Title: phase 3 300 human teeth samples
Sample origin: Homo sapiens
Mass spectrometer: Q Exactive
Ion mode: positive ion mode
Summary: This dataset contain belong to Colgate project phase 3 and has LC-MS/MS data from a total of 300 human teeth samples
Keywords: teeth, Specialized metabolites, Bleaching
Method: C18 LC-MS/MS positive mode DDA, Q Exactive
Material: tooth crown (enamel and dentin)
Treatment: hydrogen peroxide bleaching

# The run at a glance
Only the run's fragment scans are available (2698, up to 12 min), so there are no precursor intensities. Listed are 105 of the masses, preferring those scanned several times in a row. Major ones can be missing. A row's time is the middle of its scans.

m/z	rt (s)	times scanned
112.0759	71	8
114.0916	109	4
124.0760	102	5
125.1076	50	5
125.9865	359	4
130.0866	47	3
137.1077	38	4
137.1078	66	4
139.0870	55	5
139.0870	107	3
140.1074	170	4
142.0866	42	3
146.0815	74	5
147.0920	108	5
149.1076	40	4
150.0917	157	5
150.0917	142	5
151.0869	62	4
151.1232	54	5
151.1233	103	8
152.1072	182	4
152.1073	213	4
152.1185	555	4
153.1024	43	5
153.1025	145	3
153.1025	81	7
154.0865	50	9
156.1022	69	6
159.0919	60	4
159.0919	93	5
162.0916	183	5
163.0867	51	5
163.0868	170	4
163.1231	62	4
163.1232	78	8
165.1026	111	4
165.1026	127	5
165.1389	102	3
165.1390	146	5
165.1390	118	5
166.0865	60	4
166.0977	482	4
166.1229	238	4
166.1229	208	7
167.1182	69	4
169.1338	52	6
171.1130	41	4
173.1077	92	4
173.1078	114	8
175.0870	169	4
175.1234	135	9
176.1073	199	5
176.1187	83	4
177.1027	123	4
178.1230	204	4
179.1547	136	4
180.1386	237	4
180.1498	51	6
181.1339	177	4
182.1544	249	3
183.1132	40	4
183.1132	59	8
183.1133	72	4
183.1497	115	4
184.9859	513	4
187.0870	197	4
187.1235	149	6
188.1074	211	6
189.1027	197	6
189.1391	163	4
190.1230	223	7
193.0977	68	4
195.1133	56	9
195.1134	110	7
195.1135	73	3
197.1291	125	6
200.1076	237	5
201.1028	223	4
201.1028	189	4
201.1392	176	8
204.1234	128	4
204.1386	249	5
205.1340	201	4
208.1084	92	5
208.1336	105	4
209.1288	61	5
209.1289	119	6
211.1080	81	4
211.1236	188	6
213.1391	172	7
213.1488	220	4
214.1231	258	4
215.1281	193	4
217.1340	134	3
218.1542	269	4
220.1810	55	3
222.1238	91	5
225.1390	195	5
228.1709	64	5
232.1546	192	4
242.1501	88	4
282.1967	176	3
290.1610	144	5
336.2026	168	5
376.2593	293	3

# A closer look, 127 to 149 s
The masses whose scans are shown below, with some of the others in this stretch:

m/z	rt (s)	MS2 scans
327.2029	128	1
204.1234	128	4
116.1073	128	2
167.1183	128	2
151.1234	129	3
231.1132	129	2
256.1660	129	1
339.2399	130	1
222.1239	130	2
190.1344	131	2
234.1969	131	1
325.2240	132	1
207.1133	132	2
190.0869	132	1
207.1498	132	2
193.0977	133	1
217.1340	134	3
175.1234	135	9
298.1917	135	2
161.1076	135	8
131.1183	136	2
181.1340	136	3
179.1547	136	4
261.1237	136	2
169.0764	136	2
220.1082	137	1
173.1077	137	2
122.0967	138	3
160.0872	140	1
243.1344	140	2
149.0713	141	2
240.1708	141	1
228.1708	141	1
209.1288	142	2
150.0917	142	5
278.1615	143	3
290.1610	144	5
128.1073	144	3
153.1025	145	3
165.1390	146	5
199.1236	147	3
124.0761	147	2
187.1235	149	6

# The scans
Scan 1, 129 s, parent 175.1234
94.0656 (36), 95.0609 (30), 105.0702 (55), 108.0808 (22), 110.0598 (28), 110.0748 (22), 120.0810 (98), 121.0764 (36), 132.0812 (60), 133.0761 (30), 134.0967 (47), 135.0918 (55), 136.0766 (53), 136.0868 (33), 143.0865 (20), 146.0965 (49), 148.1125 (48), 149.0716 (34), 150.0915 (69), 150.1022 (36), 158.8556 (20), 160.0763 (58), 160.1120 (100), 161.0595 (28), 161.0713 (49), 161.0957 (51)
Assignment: Composition C11H15N2+; not identified further.

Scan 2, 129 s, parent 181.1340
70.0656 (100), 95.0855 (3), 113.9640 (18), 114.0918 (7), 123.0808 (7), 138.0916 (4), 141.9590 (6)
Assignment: Best ion formula, uncertain: C10H17N2O+. Confidence 0.75.
Annotated peaks: 70.0656: C4H8N+; 114.0918: C6H12NO+; 123.0808: C8H11O+; 138.0916: C8H12NO+

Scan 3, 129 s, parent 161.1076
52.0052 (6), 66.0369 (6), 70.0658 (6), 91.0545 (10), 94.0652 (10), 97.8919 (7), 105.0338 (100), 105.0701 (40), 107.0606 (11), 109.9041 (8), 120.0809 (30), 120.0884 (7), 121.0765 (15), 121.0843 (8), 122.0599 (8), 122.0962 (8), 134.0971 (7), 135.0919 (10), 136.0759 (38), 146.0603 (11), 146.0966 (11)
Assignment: Best ion formula, uncertain: C10H13N2+. Much of the strong signal is not assigned to this ion.

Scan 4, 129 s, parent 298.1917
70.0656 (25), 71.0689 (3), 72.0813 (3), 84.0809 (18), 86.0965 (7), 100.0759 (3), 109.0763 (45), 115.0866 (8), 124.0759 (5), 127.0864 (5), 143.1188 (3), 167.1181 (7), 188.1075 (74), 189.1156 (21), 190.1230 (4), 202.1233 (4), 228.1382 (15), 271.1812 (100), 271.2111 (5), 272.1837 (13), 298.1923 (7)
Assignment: Best ion formula, uncertain: C18H24N3O+. A better scan would help confirm this. Confidence 0.78.
Annotated peaks: 70.0656: C4H8N+; 84.0809: C5H10N+; 86.0965: C5H12N+; 109.0763: C6H9N2+; 115.0866: C5H11N2O+; 124.0759: C7H10NO+; 127.0864: C6H11N2O+; 167.1181: C9H15N2O+; 188.1075: C12H14NO+; 189.1156: C12H15NO+•; 190.1230: C12H16NO+; 202.1233: C13H16NO+; 228.1382: C15H18NO+; 271.1812: C17H23N2O+; 298.1923: C18H24N3O+ (precursor)

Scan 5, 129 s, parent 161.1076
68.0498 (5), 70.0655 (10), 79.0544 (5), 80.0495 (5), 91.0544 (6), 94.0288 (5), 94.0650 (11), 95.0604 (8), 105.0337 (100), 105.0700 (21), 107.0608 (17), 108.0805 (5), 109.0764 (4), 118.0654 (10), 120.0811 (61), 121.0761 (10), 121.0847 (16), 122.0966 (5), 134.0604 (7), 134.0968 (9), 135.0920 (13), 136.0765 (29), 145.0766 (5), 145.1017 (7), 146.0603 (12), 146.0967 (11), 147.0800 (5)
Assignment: Best ion formula, uncertain: C10H13N2+. Much of the strong signal is not assigned to this ion.

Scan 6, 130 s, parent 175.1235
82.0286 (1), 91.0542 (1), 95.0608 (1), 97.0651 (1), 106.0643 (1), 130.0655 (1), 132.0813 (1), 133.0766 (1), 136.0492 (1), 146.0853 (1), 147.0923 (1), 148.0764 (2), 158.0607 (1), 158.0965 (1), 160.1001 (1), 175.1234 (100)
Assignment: Best ion formula, uncertain: C11H15N2+. Confidence 0.68.
Annotated peaks: 91.0542: C7H7+; 95.0608: C5H7N2+; 130.0655: C9H8N+; 132.0813: C9H10N+; 133.0766: C8H9N2+; 147.0923: C9H11N2+; 158.0965: C11H12N+; 160.1001: C10H12N2+•; 175.1234: C11H15N2+ (precursor)

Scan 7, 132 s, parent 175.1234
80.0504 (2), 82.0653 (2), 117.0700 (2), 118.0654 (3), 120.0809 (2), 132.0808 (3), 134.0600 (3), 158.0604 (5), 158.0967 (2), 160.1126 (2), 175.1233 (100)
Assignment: C11H15N2+; most likely C11H14N2 as [M+H]+. No structure assigned. Confidence 0.80.
Annotated peaks: 80.0504: C5H6N+; 82.0653: C5H8N+; 117.0700: C9H9+; 118.0654: C8H8N+; 120.0809: C8H10N+; 132.0808: C9H10N+; 158.0967: C11H12N+; 175.1233: C11H15N2+ (precursor)
Ranked candidates for C11H14N2 [M+H]+: 2,3,4,4a,9,9a-hexahydro-1H-pyrido[3,4-b]indole, c1ccc2c(c1)NC1CNCCC21 0.10; 2,3,3a,4,5,9b-hexahydro-1H-pyrrolo[3,4-c]quinoline, c1ccc2c(c1)NCC1CNCC21 0.07; 1,2,3,5,6,7-hexahydrodicyclopenta[b,e]pyridin-8-amine, Nc1c2c(nc3c1CCC3)CCC2 0.06; something else 0.77

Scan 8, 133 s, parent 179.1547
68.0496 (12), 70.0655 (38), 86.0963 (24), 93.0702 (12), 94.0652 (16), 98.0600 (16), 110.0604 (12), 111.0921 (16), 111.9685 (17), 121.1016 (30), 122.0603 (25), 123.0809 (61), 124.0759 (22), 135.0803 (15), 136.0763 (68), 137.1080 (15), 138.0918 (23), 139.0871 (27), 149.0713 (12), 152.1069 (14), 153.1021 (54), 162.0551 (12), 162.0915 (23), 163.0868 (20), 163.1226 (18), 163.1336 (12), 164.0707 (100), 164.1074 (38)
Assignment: Composition C11H19N2+; not identified further. A better scan would help confirm this. Much of the strong signal is not assigned to this ion.

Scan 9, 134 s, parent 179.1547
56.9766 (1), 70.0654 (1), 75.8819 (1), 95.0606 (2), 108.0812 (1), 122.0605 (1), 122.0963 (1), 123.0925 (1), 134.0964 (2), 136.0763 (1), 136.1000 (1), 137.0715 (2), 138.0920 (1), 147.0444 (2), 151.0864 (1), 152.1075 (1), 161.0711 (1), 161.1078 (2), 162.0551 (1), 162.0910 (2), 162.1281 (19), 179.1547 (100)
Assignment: Best ion formula, uncertain: C11H19N2+. Confidence 0.77.
Annotated peaks: 95.0606: C5H7N2+; 108.0812: C7H10N+; 122.0963: C8H12N+; 123.0925: C7H11N2+; 134.0964: C9H12N+; 162.1281: C11H16N+; 179.1547: C11H19N2+ (precursor)

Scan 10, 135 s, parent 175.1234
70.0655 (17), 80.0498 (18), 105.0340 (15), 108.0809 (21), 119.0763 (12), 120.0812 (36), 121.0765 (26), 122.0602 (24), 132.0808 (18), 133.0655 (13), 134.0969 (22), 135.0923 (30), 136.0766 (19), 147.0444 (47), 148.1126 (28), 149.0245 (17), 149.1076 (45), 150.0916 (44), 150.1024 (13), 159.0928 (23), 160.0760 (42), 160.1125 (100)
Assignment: Best ion formula, uncertain: C11H15N2+. A better scan would help confirm this.

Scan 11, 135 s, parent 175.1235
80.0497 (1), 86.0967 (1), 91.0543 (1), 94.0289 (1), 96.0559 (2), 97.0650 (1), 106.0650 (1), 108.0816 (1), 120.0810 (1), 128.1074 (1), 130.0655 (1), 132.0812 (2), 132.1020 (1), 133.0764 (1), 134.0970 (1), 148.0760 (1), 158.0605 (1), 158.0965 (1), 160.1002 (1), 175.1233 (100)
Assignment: Composition C11H15N2+; not identified further. Confidence 0.99.
Annotated peaks: 80.0497: C5H6N+; 86.0967: C5H12N+; 91.0543: C7H7+; 106.0650: C7H8N+; 108.0816: C7H10N+; 120.0810: C8H10N+; 130.0655: C9H8N+; 132.0812: C9H10N+; 133.0764: C8H9N2+; 134.0970: C9H12N+; 158.0965: C11H12N+; 160.1002: C10H12N2+•; 175.1233: C11H15N2+ (precursor)

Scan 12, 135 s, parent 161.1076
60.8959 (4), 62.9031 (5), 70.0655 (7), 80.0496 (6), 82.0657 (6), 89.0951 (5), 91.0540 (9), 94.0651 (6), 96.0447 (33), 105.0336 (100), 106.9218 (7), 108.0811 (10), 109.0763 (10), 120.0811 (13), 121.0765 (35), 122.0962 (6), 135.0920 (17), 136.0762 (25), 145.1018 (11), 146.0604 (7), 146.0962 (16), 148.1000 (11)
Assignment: Best ion formula, uncertain: C10H13N2+. A better scan would help confirm this. Much of the strong signal is not assigned to this ion.

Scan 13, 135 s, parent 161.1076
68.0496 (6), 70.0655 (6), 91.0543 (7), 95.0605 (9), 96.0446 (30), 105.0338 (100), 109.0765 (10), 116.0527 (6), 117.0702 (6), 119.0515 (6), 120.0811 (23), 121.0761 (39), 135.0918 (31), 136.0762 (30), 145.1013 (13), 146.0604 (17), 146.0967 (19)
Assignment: Best ion formula, uncertain: C10H13N2+. A better scan would help confirm this. Much of the strong signal is not assigned to this ion.

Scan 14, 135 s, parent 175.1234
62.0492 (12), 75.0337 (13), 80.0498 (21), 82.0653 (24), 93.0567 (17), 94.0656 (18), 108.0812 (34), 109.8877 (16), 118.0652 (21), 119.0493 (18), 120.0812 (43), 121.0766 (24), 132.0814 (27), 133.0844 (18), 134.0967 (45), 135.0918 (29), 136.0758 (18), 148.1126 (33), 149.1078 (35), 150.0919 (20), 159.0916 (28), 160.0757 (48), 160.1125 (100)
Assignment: Composition C11H15N2+; not identified further. A better scan would help confirm this. Confidence 0.96.
Annotated peaks: 80.0498: C5H6N+; 82.0653: C5H8N+; 93.0567: C6H7N+•; 94.0656: C6H8N+; 108.0812: C7H10N+; 118.0652: C8H8N+; 120.0812: C8H10N+; 121.0766: C7H9N2+; 132.0814: C9H10N+; 134.0967: C9H12N+; 135.0918: C8H11N2+; 148.1126: C10H14N+; 149.1078: C9H13N2+; 159.0916: C10H11N2+

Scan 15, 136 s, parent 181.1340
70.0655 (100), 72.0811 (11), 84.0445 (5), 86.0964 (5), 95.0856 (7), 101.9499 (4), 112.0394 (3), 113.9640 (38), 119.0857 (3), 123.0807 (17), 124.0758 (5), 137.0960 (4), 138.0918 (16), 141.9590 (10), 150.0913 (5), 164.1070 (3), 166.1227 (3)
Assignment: Best ion formula, uncertain: C10H17N2O+. Confidence 0.75.
Annotated peaks: 70.0655: C4H8N+; 72.0811: C4H10N+; 84.0445: C4H6NO+; 86.0964: C5H12N+; 95.0856: C7H11+; 123.0807: C8H11O+; 124.0758: C7H10NO+; 138.0918: C8H12NO+; 150.0913: C9H12NO+

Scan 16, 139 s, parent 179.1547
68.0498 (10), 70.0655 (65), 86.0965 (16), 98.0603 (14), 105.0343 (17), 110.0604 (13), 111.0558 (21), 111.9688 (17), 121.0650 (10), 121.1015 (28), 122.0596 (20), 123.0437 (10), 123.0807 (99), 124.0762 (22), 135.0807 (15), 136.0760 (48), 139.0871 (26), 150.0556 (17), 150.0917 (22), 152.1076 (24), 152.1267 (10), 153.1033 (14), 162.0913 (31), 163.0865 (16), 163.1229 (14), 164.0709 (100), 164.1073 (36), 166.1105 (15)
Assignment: Composition C11H19N2+; not identified further. A better scan would help confirm this. Much of the strong signal is not assigned to this ion.

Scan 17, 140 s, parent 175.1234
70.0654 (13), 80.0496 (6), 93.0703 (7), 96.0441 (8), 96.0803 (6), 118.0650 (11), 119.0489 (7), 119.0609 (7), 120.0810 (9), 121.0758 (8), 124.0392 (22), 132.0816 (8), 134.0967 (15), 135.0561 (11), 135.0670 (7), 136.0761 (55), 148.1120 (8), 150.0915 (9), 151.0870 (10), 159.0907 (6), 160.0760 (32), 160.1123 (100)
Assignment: Best ion formula, uncertain: C11H15N2+.

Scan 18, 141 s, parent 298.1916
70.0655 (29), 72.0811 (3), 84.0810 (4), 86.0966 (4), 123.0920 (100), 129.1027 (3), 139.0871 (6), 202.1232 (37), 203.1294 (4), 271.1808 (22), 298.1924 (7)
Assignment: Best ion formula, uncertain: C18H24N3O+. Confidence 0.85.
Annotated peaks: 70.0655: C4H8N+; 84.0810: C5H10N+; 123.0920: C7H11N2+; 139.0871: C7H11N2O+; 202.1232: C13H16NO+; 271.1808: C17H23N2O+; 298.1924: C18H24N3O+ (precursor)

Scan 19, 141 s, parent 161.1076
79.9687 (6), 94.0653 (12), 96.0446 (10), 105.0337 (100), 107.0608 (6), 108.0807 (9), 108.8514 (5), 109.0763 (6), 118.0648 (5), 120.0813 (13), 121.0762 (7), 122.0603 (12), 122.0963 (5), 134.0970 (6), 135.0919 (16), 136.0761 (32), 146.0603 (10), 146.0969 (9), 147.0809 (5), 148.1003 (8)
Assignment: Composition C10H13N2+; not identified further. Another ion of the same compound would help confirm this. Much of the strong signal is not assigned to this ion.

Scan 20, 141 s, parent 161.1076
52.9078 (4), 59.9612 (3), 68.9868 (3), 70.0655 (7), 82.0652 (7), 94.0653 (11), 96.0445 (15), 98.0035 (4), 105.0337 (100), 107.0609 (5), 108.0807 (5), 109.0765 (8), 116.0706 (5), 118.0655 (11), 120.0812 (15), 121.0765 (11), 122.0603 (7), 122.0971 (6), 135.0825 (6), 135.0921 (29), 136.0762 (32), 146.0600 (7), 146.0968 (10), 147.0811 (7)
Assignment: Composition C10H13N2+; not identified further. Another ion of the same compound would help confirm this. Much of the strong signal is not assigned to this ion.

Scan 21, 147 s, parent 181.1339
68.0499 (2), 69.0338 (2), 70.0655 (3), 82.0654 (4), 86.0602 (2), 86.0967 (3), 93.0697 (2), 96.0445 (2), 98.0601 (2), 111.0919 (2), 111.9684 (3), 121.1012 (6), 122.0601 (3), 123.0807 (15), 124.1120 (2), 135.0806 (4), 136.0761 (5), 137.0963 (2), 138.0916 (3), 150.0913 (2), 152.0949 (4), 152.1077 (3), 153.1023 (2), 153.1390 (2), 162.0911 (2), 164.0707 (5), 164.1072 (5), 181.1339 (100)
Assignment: Composition C10H17N2O+; not identified further. Confidence 0.99.
Annotated peaks: 68.0499: C4H6N+; 69.0338: C4H5O+; 70.0655: C4H8N+; 82.0654: C5H8N+; 86.0602: C4H8NO+; 86.0967: C5H12N+; 93.0697: C7H9+; 96.0445: C5H6NO+; 98.0601: C5H8NO+; 111.0919: C6H11N2+; 121.1012: C9H13+; 122.0601: C7H8NO+; 123.0807: C8H11O+; 124.1120: C8H14N+; 135.0806: C9H11O+; 136.0761: C8H10NO+; 137.0963: C9H13O+; 138.0916: C8H12NO+; 150.0913: C9H12NO+; 152.0949: C8H12N2O+•; 152.1077: C9H14NO+; 153.1023: C8H13N2O+; 153.1390: C9H17N2+; 164.1072: C10H14NO+; 181.1339: C10H17N2O+ (precursor)

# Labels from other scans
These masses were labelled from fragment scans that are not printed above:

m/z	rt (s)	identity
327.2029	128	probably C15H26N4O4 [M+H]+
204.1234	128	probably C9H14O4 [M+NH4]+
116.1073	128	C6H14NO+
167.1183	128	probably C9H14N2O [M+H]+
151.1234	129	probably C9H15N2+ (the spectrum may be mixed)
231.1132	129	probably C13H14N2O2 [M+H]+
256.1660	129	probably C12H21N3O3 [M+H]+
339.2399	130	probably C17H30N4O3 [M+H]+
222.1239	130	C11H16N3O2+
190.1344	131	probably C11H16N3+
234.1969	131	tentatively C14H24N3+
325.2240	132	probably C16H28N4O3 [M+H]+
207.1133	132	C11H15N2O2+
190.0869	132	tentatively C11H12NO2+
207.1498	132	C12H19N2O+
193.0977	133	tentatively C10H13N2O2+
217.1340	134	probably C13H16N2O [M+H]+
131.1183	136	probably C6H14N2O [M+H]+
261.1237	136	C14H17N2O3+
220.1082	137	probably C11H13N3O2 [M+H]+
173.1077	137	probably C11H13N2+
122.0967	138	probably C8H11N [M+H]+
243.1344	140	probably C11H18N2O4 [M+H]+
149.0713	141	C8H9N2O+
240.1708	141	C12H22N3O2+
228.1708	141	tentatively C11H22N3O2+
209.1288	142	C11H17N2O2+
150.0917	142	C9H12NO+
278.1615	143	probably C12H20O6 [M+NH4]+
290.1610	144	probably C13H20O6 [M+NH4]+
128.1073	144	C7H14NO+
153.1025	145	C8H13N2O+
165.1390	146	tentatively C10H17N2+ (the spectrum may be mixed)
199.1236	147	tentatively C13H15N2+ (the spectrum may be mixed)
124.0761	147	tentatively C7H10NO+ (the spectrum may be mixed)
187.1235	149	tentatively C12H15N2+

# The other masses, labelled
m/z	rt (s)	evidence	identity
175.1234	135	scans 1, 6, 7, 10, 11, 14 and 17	probably C11H14N2 [M+H]+
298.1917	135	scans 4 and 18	tentatively C18H24N3O+
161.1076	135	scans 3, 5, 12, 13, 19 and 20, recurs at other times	tentatively C10H13N2+ (the spectrum may be mixed) (perhaps background, or a peak's tail)
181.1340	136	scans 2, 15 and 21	tentatively C10H17N2O+
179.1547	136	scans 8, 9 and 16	probably C11H19N2+ (the spectrum may be mixed)
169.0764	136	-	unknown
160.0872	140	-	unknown